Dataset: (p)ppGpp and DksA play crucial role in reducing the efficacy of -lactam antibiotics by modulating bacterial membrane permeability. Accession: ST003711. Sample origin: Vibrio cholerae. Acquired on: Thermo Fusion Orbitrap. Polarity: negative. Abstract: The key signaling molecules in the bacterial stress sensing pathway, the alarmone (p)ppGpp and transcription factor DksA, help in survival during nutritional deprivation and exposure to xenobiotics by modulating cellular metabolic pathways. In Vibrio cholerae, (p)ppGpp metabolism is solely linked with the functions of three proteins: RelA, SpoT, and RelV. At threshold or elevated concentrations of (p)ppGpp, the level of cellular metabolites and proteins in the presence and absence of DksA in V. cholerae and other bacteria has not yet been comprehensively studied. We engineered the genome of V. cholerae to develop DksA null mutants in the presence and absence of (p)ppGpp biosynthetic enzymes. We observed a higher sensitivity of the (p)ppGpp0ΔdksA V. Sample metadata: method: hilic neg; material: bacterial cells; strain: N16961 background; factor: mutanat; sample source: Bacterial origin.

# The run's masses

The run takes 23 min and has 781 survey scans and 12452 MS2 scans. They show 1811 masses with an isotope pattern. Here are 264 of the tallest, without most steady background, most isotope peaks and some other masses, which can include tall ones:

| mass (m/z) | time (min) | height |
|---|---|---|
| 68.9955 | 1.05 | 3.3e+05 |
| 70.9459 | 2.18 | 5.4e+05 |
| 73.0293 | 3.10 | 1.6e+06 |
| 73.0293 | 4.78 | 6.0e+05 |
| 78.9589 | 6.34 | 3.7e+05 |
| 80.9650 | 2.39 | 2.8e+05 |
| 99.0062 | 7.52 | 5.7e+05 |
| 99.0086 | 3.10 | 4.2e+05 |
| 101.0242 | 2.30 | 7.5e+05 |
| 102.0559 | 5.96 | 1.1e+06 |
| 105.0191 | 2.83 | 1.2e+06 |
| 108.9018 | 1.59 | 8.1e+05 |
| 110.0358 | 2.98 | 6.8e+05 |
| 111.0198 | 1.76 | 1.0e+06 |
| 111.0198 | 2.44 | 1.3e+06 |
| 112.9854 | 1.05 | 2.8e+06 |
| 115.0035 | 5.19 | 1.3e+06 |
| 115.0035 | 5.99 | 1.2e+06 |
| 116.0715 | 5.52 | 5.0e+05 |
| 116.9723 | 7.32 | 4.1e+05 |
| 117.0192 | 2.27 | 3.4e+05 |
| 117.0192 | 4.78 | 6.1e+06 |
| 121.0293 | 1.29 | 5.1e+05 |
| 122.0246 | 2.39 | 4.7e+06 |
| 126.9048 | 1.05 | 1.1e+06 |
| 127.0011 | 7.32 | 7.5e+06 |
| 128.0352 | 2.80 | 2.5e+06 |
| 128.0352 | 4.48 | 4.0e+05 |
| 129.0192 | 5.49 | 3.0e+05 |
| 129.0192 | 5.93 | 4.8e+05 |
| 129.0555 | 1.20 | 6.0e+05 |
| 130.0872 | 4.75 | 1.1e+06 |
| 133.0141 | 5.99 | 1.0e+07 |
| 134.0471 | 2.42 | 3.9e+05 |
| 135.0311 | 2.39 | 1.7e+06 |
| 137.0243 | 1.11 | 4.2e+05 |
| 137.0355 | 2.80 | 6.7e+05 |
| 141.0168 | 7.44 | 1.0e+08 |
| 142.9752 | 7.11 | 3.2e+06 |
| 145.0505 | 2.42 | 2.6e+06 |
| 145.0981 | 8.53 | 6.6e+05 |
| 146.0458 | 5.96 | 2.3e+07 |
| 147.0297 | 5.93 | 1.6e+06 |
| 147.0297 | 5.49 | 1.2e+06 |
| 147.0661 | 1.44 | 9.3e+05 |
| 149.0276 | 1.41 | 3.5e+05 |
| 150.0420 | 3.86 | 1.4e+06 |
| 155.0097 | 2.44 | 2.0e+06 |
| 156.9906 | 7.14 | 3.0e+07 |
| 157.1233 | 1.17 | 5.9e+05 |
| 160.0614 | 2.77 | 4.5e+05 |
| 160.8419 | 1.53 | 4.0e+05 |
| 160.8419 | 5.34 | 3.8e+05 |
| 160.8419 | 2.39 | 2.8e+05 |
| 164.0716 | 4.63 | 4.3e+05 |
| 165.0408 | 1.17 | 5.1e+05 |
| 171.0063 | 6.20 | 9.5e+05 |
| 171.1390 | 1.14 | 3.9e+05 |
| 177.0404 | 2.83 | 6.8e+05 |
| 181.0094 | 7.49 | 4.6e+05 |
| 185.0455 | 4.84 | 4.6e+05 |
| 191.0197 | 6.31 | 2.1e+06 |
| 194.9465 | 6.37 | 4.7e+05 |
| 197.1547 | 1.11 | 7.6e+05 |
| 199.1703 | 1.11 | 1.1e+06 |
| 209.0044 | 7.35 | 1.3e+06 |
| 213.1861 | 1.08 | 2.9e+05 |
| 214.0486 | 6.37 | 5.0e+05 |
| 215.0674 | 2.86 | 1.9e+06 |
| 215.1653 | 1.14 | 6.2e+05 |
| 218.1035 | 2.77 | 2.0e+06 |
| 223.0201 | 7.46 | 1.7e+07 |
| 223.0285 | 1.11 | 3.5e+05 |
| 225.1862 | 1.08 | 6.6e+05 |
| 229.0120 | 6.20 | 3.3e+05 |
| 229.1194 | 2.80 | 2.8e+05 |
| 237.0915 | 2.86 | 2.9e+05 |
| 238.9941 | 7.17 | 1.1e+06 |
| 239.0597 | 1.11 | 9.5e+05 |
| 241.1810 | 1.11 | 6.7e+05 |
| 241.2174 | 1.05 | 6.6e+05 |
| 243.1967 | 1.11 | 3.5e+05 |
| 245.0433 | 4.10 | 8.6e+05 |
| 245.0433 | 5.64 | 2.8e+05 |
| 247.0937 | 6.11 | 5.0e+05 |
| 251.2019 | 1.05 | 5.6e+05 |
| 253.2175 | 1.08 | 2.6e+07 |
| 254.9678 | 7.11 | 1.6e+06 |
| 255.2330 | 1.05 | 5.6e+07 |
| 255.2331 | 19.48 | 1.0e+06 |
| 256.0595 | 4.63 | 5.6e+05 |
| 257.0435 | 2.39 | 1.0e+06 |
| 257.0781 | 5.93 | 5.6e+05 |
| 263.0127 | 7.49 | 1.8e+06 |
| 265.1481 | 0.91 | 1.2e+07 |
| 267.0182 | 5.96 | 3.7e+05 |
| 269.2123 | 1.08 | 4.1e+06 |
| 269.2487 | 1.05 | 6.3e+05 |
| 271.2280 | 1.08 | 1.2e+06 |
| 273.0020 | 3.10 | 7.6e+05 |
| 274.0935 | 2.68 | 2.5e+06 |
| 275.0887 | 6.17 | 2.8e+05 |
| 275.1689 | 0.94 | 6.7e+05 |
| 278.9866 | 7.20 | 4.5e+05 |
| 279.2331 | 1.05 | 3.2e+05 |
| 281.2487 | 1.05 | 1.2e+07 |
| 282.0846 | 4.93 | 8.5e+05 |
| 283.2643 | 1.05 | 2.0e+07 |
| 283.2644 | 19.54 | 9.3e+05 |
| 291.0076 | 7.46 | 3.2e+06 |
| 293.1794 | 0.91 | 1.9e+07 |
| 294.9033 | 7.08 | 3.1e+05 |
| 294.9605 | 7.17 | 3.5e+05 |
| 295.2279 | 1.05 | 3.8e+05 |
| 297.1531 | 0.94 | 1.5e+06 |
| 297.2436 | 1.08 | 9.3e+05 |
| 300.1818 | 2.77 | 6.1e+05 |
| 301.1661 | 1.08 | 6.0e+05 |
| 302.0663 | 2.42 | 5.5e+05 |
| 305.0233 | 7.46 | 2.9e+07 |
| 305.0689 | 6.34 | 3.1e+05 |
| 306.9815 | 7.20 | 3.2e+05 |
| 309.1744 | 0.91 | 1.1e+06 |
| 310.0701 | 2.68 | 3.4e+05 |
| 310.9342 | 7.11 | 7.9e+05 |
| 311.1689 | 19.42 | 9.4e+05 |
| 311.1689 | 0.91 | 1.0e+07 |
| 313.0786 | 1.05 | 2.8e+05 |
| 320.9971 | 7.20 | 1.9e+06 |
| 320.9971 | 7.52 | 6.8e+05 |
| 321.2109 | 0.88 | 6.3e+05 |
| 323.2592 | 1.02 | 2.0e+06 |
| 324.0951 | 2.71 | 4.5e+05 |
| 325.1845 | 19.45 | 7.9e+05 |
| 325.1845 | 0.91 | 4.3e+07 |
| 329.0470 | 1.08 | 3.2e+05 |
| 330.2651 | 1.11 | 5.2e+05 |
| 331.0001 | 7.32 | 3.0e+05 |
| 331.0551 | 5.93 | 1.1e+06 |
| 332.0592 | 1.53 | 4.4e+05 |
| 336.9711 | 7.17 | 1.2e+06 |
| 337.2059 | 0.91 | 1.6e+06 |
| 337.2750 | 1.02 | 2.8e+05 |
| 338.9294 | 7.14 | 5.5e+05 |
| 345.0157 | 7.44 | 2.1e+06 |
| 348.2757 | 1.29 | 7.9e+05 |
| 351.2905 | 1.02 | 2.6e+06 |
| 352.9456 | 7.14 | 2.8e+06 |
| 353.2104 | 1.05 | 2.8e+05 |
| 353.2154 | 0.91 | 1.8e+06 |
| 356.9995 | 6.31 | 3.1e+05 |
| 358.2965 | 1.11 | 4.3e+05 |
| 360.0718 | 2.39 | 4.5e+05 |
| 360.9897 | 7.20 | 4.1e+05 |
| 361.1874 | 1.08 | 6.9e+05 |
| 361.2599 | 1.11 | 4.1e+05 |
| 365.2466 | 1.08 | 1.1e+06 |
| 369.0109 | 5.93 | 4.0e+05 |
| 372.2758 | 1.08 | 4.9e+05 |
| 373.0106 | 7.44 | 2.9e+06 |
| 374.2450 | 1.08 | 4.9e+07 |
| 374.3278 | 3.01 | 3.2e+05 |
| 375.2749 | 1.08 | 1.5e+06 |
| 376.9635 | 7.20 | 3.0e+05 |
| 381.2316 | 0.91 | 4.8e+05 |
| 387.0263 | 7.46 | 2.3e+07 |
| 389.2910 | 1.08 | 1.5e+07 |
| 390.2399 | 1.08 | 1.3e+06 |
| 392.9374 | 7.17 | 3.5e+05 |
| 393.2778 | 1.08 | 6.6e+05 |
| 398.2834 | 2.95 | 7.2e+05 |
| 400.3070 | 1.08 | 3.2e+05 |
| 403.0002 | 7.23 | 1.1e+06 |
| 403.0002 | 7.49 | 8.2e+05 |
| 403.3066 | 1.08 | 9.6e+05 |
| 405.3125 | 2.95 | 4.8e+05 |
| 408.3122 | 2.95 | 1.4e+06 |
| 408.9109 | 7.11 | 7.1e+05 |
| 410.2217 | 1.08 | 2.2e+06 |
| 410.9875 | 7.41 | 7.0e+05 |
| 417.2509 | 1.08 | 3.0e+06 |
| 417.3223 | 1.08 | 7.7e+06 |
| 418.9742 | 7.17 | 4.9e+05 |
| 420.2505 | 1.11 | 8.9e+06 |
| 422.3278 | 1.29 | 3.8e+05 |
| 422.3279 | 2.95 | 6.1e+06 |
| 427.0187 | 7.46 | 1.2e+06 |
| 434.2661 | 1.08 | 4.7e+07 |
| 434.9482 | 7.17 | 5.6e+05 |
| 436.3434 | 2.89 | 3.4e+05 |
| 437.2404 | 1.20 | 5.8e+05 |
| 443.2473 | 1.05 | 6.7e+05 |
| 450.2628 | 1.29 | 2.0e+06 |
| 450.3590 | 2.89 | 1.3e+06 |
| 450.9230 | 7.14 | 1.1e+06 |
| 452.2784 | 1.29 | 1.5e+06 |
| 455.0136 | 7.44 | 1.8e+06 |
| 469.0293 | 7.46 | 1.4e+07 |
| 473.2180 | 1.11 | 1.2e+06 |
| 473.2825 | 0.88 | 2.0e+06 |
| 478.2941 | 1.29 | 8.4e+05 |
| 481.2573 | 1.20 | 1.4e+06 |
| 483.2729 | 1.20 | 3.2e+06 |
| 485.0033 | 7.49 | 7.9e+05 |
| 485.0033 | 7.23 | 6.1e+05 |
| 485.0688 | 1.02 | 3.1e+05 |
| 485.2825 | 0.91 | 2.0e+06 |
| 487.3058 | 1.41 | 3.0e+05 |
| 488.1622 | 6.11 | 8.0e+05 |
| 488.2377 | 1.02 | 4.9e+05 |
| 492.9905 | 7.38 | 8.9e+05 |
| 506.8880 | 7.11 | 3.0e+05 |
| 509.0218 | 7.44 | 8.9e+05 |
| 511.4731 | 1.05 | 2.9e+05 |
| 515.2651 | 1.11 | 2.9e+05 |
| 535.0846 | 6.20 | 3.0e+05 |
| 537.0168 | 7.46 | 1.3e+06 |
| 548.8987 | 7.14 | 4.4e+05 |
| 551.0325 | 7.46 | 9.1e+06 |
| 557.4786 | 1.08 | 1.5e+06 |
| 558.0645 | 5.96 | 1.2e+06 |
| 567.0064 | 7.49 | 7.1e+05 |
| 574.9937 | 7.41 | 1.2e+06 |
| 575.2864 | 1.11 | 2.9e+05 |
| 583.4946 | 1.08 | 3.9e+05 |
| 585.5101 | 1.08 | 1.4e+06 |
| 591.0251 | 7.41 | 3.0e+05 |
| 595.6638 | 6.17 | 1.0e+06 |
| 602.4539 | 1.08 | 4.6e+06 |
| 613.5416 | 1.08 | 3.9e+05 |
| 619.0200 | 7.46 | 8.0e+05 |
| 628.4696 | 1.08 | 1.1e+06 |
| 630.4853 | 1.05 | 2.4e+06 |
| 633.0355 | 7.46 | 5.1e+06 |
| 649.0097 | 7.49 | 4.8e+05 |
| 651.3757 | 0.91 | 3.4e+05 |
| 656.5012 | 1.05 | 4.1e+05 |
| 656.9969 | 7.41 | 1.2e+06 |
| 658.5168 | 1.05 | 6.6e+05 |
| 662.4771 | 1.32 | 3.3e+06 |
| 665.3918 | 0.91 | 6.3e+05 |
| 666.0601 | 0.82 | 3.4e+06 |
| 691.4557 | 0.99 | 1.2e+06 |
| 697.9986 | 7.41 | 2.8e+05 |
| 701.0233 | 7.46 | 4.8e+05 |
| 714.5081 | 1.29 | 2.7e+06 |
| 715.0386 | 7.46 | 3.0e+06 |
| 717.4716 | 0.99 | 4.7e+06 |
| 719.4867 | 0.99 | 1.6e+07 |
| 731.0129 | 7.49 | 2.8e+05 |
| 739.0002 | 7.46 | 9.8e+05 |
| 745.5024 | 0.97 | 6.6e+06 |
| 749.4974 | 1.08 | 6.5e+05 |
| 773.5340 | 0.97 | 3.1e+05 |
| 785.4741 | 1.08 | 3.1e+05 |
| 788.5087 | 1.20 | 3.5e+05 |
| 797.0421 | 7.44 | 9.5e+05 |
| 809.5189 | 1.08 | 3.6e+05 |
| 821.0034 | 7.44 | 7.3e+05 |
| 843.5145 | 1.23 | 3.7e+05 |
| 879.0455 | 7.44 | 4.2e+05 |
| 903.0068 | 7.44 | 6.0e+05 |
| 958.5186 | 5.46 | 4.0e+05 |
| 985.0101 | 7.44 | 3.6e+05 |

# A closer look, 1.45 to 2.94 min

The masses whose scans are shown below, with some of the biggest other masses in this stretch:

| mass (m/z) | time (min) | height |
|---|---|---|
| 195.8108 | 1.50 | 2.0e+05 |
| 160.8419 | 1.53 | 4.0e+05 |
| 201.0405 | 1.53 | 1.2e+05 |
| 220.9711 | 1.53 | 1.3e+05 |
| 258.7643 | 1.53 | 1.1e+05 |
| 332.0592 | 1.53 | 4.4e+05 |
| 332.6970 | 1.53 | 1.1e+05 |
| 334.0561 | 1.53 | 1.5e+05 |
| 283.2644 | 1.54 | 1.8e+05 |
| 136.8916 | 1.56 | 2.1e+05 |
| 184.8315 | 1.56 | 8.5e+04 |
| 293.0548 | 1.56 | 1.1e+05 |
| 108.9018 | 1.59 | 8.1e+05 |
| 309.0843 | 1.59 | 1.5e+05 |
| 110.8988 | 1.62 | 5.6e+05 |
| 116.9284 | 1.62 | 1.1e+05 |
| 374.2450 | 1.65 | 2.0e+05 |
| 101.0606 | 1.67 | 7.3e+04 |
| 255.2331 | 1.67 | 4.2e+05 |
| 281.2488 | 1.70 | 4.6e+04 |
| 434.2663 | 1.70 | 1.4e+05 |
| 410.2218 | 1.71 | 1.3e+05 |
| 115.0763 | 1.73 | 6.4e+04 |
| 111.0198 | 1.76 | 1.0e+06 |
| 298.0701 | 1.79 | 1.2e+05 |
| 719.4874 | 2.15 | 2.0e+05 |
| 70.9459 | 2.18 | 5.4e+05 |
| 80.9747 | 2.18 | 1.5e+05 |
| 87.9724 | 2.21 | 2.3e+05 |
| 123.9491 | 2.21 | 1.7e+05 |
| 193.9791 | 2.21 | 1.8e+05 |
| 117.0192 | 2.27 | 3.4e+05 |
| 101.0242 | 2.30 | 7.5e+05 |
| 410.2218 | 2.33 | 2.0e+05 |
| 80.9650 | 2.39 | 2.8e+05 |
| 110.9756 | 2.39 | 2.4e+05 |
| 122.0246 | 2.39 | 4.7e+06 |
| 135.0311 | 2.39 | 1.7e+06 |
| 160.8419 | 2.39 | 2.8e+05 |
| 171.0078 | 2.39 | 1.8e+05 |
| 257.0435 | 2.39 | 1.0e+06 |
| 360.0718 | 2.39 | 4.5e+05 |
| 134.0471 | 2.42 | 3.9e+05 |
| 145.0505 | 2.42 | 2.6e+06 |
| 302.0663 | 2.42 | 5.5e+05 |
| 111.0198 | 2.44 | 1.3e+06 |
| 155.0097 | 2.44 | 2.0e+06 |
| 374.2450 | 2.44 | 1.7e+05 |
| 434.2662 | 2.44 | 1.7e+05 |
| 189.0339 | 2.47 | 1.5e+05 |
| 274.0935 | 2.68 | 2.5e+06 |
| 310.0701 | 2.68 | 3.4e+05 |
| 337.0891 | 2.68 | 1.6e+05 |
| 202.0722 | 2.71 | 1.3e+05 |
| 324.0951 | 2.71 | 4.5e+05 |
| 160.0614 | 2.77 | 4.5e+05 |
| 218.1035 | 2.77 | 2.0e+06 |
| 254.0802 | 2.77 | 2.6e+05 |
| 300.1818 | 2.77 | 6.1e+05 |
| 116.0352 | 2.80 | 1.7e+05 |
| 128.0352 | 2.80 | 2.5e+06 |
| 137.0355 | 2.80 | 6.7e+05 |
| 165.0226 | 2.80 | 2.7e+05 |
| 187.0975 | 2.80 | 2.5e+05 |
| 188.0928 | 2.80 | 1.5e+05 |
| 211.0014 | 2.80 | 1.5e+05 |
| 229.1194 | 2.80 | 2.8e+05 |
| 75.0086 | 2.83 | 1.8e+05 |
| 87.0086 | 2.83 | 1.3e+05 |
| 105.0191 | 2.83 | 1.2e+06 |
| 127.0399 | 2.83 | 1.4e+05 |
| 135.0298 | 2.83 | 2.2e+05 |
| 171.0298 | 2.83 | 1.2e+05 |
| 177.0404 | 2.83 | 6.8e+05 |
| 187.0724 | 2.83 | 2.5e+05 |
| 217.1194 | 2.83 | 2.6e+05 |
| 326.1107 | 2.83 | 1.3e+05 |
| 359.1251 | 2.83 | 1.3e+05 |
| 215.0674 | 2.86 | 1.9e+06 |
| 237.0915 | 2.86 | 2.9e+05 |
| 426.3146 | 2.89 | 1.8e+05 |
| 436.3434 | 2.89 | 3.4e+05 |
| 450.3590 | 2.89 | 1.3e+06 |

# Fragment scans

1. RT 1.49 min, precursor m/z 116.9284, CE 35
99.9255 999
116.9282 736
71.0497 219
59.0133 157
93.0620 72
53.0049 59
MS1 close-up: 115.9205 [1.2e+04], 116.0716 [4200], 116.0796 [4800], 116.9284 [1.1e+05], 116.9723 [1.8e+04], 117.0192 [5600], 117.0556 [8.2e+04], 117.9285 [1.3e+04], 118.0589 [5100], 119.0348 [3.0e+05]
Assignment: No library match. No formula scored well.

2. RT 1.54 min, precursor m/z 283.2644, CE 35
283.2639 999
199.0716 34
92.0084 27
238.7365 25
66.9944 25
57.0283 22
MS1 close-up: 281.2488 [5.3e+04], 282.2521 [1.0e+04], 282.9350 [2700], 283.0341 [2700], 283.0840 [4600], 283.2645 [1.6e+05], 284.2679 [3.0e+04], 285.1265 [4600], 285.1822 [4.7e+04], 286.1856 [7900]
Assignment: Best ion formula, uncertain: C18H35O2-.

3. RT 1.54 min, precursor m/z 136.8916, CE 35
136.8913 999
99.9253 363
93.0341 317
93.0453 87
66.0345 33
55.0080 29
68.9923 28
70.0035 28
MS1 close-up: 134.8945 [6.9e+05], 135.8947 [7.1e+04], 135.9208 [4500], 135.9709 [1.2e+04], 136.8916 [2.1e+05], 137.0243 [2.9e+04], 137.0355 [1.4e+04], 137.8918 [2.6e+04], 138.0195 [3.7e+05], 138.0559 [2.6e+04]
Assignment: Likely inorganic or metal-containing ion. A better scan would help confirm this.

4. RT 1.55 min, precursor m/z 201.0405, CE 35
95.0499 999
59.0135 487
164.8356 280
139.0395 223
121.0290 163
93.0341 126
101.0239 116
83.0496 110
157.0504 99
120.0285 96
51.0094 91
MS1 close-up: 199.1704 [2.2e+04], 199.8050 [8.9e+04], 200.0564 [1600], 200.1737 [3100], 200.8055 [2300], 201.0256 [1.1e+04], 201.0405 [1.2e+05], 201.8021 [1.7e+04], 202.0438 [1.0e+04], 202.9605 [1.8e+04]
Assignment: C8H9O6-; most likely C8H10O6 as [M-H]-. No structure assigned.
Peak formulas, by exact mass: m/z 157.0504 C7H9O4- (loss of CO2); m/z 139.0395 C7H7O3- (loss of CH2O3); m/z 121.0290 C7H5O2- (loss of CH4O4); m/z 101.0239 C4H5O3- (loss of C4H4O3); m/z 95.0499 C6H7O- (loss of C2H2O5); m/z 93.0341 C6H5O- (loss of C2H4O5); m/z 83.0496 C5H7O- (loss of C3H2O5); m/z 59.0135 C2H3O2- (loss of C6H6O4)
Possible structures for C8H10O6 [M-H]- (probability): O=C(O)C1=CC(O)C(O)C(C(=O)O)C1 (in silico) 20%; something else 80%

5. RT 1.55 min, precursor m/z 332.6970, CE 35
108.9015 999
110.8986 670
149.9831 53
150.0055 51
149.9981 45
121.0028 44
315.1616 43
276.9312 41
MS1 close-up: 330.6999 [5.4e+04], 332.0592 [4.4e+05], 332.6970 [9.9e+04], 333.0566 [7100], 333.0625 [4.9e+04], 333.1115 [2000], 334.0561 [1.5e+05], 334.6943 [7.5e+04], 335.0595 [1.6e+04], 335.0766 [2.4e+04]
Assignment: Likely inorganic or metal-containing ion. The spectrum may be mixed.

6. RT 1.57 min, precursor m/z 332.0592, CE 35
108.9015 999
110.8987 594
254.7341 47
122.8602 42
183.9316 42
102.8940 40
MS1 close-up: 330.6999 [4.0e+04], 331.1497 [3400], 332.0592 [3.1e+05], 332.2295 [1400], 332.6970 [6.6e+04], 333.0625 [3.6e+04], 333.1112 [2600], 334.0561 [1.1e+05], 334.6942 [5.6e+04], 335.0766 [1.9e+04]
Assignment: Likely inorganic or metal-containing ion.

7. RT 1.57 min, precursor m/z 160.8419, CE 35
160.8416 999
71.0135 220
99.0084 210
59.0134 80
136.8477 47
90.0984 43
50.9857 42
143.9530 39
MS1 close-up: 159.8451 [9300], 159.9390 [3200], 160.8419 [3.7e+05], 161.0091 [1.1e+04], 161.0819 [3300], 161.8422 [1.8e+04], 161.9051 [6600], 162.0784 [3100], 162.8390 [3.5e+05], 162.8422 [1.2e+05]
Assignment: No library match. No formula scored well.

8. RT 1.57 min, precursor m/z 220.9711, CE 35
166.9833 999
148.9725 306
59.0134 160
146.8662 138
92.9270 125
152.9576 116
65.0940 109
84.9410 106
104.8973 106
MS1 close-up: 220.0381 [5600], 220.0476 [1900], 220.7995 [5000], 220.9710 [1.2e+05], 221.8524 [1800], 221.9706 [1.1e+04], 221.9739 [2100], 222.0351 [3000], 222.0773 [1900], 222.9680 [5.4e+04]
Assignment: Likely inorganic or metal-containing ion. A better scan would help confirm this.

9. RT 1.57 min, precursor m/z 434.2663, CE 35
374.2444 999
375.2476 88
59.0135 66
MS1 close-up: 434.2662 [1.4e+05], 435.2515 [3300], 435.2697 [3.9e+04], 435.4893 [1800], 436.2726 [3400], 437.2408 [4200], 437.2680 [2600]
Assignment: C23H36N3O5-; most likely C21H33N3O3 as [M+CH3COO]-. No structure assigned. Class: Benzene and substituted derivatives.
Peak formulas, by exact mass: m/z 374.2444 C21H32N3O3- (loss of C2H4O2); m/z 59.0135 C2H3O2-
Possible structures for C21H33N3O3 [M+CH3COO]- (probability): CC(C)(C)C(=O)Nc1cc(NC(=O)C(C)(C)C)cc(NC(=O)C(C)(C)C)c1 31%; N-[3,5-bis(3-methylbutanoylamino)phenyl]-3-methylbutanamide, CC(C)CC(=O)Nc1cc(NC(=O)CC(C)C)cc(NC(=O)CC(C)C)c1 4%; something else 65%

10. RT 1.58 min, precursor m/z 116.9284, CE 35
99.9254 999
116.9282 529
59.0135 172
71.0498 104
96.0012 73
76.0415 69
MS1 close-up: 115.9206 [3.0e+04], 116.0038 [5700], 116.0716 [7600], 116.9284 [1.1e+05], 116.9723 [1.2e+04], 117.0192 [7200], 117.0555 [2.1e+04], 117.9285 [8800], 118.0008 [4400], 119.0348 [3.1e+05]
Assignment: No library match. No formula scored well.

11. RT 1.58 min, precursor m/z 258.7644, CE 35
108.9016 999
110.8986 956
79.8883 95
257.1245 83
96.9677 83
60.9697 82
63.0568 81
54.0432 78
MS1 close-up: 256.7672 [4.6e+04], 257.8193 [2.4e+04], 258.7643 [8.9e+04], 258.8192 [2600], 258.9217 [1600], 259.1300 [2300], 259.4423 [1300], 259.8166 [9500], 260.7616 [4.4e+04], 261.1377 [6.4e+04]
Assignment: Likely inorganic or metal-containing ion.

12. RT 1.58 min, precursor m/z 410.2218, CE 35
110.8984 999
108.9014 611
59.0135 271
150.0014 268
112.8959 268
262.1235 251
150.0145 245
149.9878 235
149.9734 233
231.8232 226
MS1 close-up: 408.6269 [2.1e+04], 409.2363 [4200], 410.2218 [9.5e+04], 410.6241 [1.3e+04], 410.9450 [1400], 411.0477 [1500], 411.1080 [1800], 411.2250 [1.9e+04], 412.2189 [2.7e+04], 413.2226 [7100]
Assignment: Best ion formula, uncertain: C21H33ClN3O3-. Another ion of the same compound would help confirm this. Some main peaks are unassigned, so the spectrum may be mixed.

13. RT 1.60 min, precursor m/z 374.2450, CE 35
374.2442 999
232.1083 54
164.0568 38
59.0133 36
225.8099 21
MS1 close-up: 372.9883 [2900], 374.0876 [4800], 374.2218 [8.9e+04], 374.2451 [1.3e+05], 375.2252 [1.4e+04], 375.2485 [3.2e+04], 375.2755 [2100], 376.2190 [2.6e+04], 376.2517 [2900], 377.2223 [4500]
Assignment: Best ion formula, uncertain: C21H32N3O3-. A better scan would help confirm this.
Peak formulas, by exact mass: m/z 374.2442 precursor; m/z 232.1083 C12H14N3O2- (loss of C9H18O); m/z 59.0133 C2H3O2-
Possible structures for C21H33N3O3 [M-H]- (probability): CC(C)(C)C(=O)Nc1cc(NC(=O)C(C)(C)C)cc(NC(=O)C(C)(C)C)c1 19%; CC(C)(C)C(=O)Nc1ccc(NC(=O)C(C)(C)C)c(NC(=O)C(C)(C)C)c1 3%; something else 78%

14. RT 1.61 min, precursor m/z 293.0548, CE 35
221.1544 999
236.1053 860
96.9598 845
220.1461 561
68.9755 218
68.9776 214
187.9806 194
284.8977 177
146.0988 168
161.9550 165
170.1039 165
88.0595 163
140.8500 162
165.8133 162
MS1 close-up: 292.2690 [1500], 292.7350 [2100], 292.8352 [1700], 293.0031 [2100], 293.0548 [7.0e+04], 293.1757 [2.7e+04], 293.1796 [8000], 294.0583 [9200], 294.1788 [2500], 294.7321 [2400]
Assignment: Best ion formula, uncertain: C10H14ClN2O6-. A better scan would help confirm this. Some main peaks are unassigned, so the spectrum may be mixed.

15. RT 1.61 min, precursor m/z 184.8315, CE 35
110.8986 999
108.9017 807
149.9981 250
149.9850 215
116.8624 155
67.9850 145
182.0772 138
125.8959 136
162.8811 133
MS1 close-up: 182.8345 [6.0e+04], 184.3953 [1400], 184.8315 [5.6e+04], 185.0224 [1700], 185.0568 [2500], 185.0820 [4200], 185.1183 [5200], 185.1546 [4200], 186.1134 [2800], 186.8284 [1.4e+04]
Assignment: Likely inorganic or metal-containing ion.

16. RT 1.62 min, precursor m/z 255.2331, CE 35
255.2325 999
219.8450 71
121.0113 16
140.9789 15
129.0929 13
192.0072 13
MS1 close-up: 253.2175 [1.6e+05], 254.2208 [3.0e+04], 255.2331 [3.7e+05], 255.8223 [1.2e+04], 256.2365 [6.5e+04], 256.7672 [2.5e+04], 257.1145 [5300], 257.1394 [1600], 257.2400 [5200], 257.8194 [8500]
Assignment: Best ion formula, uncertain: C16H31O2-. A better scan would help confirm this.

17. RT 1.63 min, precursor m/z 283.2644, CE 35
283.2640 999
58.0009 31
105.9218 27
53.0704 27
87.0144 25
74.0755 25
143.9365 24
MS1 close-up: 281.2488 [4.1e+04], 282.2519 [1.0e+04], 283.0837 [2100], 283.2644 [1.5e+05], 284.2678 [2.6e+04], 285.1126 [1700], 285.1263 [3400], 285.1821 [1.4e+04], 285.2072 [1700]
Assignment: Best ion formula, uncertain: C18H35O2-.

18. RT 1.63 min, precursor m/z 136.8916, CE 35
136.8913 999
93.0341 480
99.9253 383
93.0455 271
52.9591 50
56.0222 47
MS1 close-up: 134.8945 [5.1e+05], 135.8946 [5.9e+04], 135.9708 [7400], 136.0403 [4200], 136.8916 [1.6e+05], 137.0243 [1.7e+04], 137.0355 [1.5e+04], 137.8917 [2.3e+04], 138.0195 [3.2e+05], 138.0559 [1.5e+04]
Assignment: Likely inorganic or metal-containing ion. A better scan would help confirm this.

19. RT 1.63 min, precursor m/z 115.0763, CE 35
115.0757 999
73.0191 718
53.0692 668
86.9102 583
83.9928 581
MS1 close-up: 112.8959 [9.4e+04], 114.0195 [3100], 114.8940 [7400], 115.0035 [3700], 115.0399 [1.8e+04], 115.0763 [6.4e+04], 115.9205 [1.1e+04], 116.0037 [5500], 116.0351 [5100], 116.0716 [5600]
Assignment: Best ion formula, uncertain: C6H11O2-. A better scan would help confirm this. Some main peaks are unassigned, so the spectrum may be mixed.

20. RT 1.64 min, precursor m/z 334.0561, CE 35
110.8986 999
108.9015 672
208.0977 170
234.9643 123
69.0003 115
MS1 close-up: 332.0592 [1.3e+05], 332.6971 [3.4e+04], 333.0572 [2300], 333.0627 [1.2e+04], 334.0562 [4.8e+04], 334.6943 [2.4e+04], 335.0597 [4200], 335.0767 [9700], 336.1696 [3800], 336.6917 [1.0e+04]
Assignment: Likely inorganic or metal-containing ion.

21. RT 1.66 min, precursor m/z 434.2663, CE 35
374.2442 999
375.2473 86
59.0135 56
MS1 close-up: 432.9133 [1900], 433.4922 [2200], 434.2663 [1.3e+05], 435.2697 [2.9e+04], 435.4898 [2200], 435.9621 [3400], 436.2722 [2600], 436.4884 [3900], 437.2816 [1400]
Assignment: C23H36N3O5-; most likely C21H33N3O3 as [M+CH3COO]-. No structure assigned. Class: Benzene and substituted derivatives.
Peak formulas, by exact mass: m/z 374.2442 C21H32N3O3- (loss of C2H4O2); m/z 59.0135 C2H3O2-
Possible structures for C21H33N3O3 [M+CH3COO]- (probability): CC(C)(C)C(=O)Nc1cc(NC(=O)C(C)(C)C)cc(NC(=O)C(C)(C)C)c1 31%; N-[3,5-bis(3-methylbutanoylamino)phenyl]-3-methylbutanamide, CC(C)CC(=O)Nc1cc(NC(=O)CC(C)C)cc(NC(=O)CC(C)C)c1 4%; something else 65%

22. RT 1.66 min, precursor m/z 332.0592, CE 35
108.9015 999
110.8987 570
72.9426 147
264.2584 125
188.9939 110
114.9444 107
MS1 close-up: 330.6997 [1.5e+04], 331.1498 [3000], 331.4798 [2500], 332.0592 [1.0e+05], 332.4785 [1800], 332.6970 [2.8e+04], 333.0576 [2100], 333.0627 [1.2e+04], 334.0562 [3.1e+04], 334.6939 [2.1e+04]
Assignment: Likely inorganic or metal-containing ion.

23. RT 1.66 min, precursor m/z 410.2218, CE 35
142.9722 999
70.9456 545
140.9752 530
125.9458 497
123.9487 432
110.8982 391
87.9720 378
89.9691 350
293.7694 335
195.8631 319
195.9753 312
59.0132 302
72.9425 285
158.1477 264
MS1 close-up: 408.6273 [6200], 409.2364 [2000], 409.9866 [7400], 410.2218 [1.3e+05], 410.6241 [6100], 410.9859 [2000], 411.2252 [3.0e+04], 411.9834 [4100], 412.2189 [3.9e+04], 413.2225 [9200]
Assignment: Best ion formula, uncertain: C21H33ClN3O3-. Another ion of the same compound would help confirm this. Some main peaks are unassigned, so the spectrum may be mixed.

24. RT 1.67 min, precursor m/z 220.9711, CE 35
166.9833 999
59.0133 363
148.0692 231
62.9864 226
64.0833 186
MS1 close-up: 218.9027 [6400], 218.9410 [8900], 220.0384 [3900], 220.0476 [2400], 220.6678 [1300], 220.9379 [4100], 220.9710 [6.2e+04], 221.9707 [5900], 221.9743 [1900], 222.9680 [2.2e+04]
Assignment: Likely inorganic or metal-containing ion. A better scan would help confirm this.

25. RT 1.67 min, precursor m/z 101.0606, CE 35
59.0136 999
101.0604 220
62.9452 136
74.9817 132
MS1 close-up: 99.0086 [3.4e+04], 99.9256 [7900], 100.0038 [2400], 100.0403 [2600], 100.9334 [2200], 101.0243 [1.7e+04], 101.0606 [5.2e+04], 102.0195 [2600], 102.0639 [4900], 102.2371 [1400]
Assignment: Best ion formula, uncertain: C5H9O2-.
Peak formulas, by exact mass: m/z 101.0604 precursor; m/z 59.0136 C2H3O2- (loss of C3H6)

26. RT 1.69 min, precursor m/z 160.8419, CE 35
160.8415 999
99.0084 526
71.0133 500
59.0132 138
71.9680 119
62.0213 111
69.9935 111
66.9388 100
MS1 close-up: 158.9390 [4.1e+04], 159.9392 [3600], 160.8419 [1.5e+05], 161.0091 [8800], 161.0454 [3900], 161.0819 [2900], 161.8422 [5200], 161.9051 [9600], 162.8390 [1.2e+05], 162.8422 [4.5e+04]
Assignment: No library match. No formula scored well.

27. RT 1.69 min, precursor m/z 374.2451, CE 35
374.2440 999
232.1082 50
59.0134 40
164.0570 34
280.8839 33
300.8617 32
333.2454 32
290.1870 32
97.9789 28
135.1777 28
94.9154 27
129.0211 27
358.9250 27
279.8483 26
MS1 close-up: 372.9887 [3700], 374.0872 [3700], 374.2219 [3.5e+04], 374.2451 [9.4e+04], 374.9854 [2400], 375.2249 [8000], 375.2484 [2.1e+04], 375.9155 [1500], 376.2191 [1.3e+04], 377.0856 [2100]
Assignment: Best ion formula, uncertain: C21H32N3O3-. Another ion of the same compound would help confirm this.

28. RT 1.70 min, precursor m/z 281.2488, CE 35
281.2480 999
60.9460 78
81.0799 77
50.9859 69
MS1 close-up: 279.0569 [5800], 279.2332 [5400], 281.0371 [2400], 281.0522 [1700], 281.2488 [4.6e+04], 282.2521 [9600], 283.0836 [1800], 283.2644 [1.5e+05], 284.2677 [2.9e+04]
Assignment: Best ion formula, uncertain: C18H33O2-. A better scan would help confirm this.

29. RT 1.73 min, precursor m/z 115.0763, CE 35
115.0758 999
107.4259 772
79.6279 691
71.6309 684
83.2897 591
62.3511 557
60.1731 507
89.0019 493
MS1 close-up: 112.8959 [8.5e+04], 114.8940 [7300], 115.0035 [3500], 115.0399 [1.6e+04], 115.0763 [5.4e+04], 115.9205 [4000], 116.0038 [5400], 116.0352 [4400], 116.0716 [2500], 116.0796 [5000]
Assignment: Best ion formula, uncertain: C6H11O2-. A better scan would help confirm this. Some main peaks are unassigned, so the spectrum may be mixed.

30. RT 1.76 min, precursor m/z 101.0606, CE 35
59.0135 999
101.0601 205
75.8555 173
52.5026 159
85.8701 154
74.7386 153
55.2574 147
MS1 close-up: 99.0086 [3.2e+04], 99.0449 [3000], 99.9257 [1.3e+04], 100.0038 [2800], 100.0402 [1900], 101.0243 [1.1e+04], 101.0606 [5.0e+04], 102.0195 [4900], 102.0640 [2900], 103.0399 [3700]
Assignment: Composition C5H9O2-; not identified further. A better scan would help confirm this.
Peak formulas, by exact mass: m/z 101.0601 precursor; m/z 59.0135 C2H3O2- (loss of C3H6)

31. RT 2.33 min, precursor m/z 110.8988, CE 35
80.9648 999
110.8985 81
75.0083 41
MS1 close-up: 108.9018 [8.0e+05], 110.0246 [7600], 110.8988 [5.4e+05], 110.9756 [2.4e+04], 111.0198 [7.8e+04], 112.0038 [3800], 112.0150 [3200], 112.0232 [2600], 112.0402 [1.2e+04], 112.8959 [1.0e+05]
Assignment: Likely inorganic or metal-containing ion.

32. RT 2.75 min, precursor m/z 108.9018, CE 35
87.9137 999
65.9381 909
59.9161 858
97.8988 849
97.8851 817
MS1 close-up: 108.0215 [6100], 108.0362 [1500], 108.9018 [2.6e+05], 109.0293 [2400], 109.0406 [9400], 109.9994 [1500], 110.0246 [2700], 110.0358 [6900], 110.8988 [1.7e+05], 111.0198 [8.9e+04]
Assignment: Likely inorganic or metal-containing ion.

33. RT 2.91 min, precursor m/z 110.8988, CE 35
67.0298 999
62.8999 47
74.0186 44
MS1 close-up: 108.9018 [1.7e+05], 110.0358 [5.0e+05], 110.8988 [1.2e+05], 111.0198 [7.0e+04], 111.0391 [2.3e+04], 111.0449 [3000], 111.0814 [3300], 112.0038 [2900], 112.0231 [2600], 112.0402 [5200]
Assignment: Likely inorganic or metal-containing ion. A better scan would help confirm this. The spectrum may be mixed.

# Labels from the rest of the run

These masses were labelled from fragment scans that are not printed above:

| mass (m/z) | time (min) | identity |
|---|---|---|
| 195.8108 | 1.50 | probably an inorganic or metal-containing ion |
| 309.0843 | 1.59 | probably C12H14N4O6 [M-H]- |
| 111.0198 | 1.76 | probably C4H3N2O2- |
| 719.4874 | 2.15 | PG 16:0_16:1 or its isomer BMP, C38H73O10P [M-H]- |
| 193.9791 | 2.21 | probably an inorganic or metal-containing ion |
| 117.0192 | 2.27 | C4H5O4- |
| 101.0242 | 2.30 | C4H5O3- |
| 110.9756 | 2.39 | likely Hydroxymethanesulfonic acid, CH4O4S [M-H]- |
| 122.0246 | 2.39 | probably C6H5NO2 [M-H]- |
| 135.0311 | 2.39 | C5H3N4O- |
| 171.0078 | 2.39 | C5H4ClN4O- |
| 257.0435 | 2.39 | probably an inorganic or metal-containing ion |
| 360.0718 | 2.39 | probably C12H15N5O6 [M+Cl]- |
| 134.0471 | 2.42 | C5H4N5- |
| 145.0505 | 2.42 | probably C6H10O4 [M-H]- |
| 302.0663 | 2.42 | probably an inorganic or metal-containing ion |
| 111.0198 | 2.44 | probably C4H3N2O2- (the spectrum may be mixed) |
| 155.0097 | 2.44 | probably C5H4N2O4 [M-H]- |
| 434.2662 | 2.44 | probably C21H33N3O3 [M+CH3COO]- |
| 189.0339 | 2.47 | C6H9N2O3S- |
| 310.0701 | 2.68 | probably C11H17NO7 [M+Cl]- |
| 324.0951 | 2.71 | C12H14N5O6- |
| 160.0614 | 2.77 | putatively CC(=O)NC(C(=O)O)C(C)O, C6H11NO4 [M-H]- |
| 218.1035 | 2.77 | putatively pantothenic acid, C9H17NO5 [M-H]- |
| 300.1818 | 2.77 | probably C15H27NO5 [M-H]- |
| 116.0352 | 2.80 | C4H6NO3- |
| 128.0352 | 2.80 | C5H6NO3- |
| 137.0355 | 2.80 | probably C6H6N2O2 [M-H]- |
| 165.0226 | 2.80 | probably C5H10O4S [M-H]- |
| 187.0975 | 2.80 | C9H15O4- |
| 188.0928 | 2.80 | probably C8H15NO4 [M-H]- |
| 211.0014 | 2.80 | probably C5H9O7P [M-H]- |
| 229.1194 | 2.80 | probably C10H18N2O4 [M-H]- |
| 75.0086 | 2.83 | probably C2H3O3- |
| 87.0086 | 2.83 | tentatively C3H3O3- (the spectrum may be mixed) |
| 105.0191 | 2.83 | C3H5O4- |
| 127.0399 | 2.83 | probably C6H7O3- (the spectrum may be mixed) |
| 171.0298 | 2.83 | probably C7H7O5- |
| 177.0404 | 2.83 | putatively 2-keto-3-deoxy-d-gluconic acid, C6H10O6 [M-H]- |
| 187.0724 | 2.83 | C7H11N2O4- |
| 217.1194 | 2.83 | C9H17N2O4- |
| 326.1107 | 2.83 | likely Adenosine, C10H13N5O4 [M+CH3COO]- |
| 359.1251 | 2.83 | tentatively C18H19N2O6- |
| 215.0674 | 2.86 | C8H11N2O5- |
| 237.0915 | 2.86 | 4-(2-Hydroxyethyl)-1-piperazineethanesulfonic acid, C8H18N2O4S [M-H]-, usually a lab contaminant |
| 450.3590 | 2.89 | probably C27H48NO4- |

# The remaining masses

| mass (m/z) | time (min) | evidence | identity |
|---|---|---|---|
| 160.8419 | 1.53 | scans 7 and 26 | unknown |
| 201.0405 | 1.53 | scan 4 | probably C8H10O6 [M-H]- |
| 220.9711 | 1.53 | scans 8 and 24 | probably an inorganic or metal-containing ion |
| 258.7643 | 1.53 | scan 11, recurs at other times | probably an inorganic or metal-containing ion (perhaps background, or a peak's tail) |
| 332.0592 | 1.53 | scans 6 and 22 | probably an inorganic or metal-containing ion |
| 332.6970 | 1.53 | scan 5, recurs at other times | probably an inorganic or metal-containing ion (perhaps background, or a peak's tail) |
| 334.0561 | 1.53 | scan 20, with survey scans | probably an isotope peak of 332.0592 |
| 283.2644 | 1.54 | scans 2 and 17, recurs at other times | tentatively C18H35O2- (perhaps background, or a peak's tail) |
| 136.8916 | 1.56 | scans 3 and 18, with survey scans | probably an isotope peak of 134.8945 |
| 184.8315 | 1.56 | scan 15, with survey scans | probably an isotope peak of 182.8345 |
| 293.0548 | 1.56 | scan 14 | tentatively C10H14ClN2O6- (the spectrum may be mixed) |
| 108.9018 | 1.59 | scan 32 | probably an inorganic or metal-containing ion |
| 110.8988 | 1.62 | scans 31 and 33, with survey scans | probably an isotope peak of 108.9018 |
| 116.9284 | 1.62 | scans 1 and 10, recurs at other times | unknown (perhaps background, or a peak's tail) |
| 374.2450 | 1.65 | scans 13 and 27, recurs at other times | tentatively C21H32N3O3- (perhaps background, or a peak's tail) |
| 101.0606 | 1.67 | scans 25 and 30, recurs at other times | tentatively C5H9O2- (perhaps background, or a peak's tail) |
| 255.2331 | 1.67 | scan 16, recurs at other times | tentatively C16H31O2- (perhaps background, or a peak's tail) |
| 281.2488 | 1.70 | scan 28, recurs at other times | tentatively C18H33O2- (perhaps background, or a peak's tail) |
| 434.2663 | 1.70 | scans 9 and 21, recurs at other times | probably C21H33N3O3 [M+CH3COO]- (perhaps background, or a peak's tail) |
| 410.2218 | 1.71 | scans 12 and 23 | tentatively C21H33ClN3O3- (the spectrum may be mixed) |
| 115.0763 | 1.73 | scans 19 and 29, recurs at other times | tentatively C6H11O2- (the spectrum may be mixed) (perhaps background, or a peak's tail) |
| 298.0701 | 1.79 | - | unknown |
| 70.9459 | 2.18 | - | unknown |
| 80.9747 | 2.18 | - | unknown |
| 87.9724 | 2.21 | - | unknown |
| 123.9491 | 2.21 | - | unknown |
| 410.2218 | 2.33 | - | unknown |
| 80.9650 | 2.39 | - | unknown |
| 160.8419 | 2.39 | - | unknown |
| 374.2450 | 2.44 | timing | probably [M-H]- of the molecule that gives 434.2662 (C21H33N3O3) |
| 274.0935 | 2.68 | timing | probably [M-H]- of the molecule that gives 310.0701 (C11H17NO7) |
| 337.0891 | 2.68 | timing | probably [M+NO3]- of the molecule that gives 310.0701 (C11H17NO7) |
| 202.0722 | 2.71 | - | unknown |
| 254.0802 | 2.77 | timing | probably [M+Cl]- of the molecule that gives 218.1035 (putatively pantothenic acid) |
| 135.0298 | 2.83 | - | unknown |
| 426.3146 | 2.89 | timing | probably [M+Cl]- of the molecule that gives 450.3590 (C25H45NO2) |
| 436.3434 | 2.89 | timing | probably [M+HCOO]- of the molecule that gives 450.3590 (C25H45NO2) |

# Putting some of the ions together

- At 2.44 min, 2 masses probably come from one molecule, C21H33N3O3: 434.2662 [M+CH3COO]- and 374.2450 [M-H]-.
- At 2.68 min, 3 masses probably come from one molecule, C11H17NO7: 310.0701 [M+Cl]-, 274.0935 [M-H]- and 337.0891 [M+NO3]-.
- At 2.77 min, 2 masses probably come from one molecule, putatively pantothenic acid (C9H17NO5): 218.1035 [M-H]- and 254.0802 [M+Cl]-.
- At 2.89 min, 3 masses probably come from one molecule, C25H45NO2: 450.3590 [M+CH3COO]-, 436.3434 [M+HCOO]- and 426.3146 [M+Cl]-.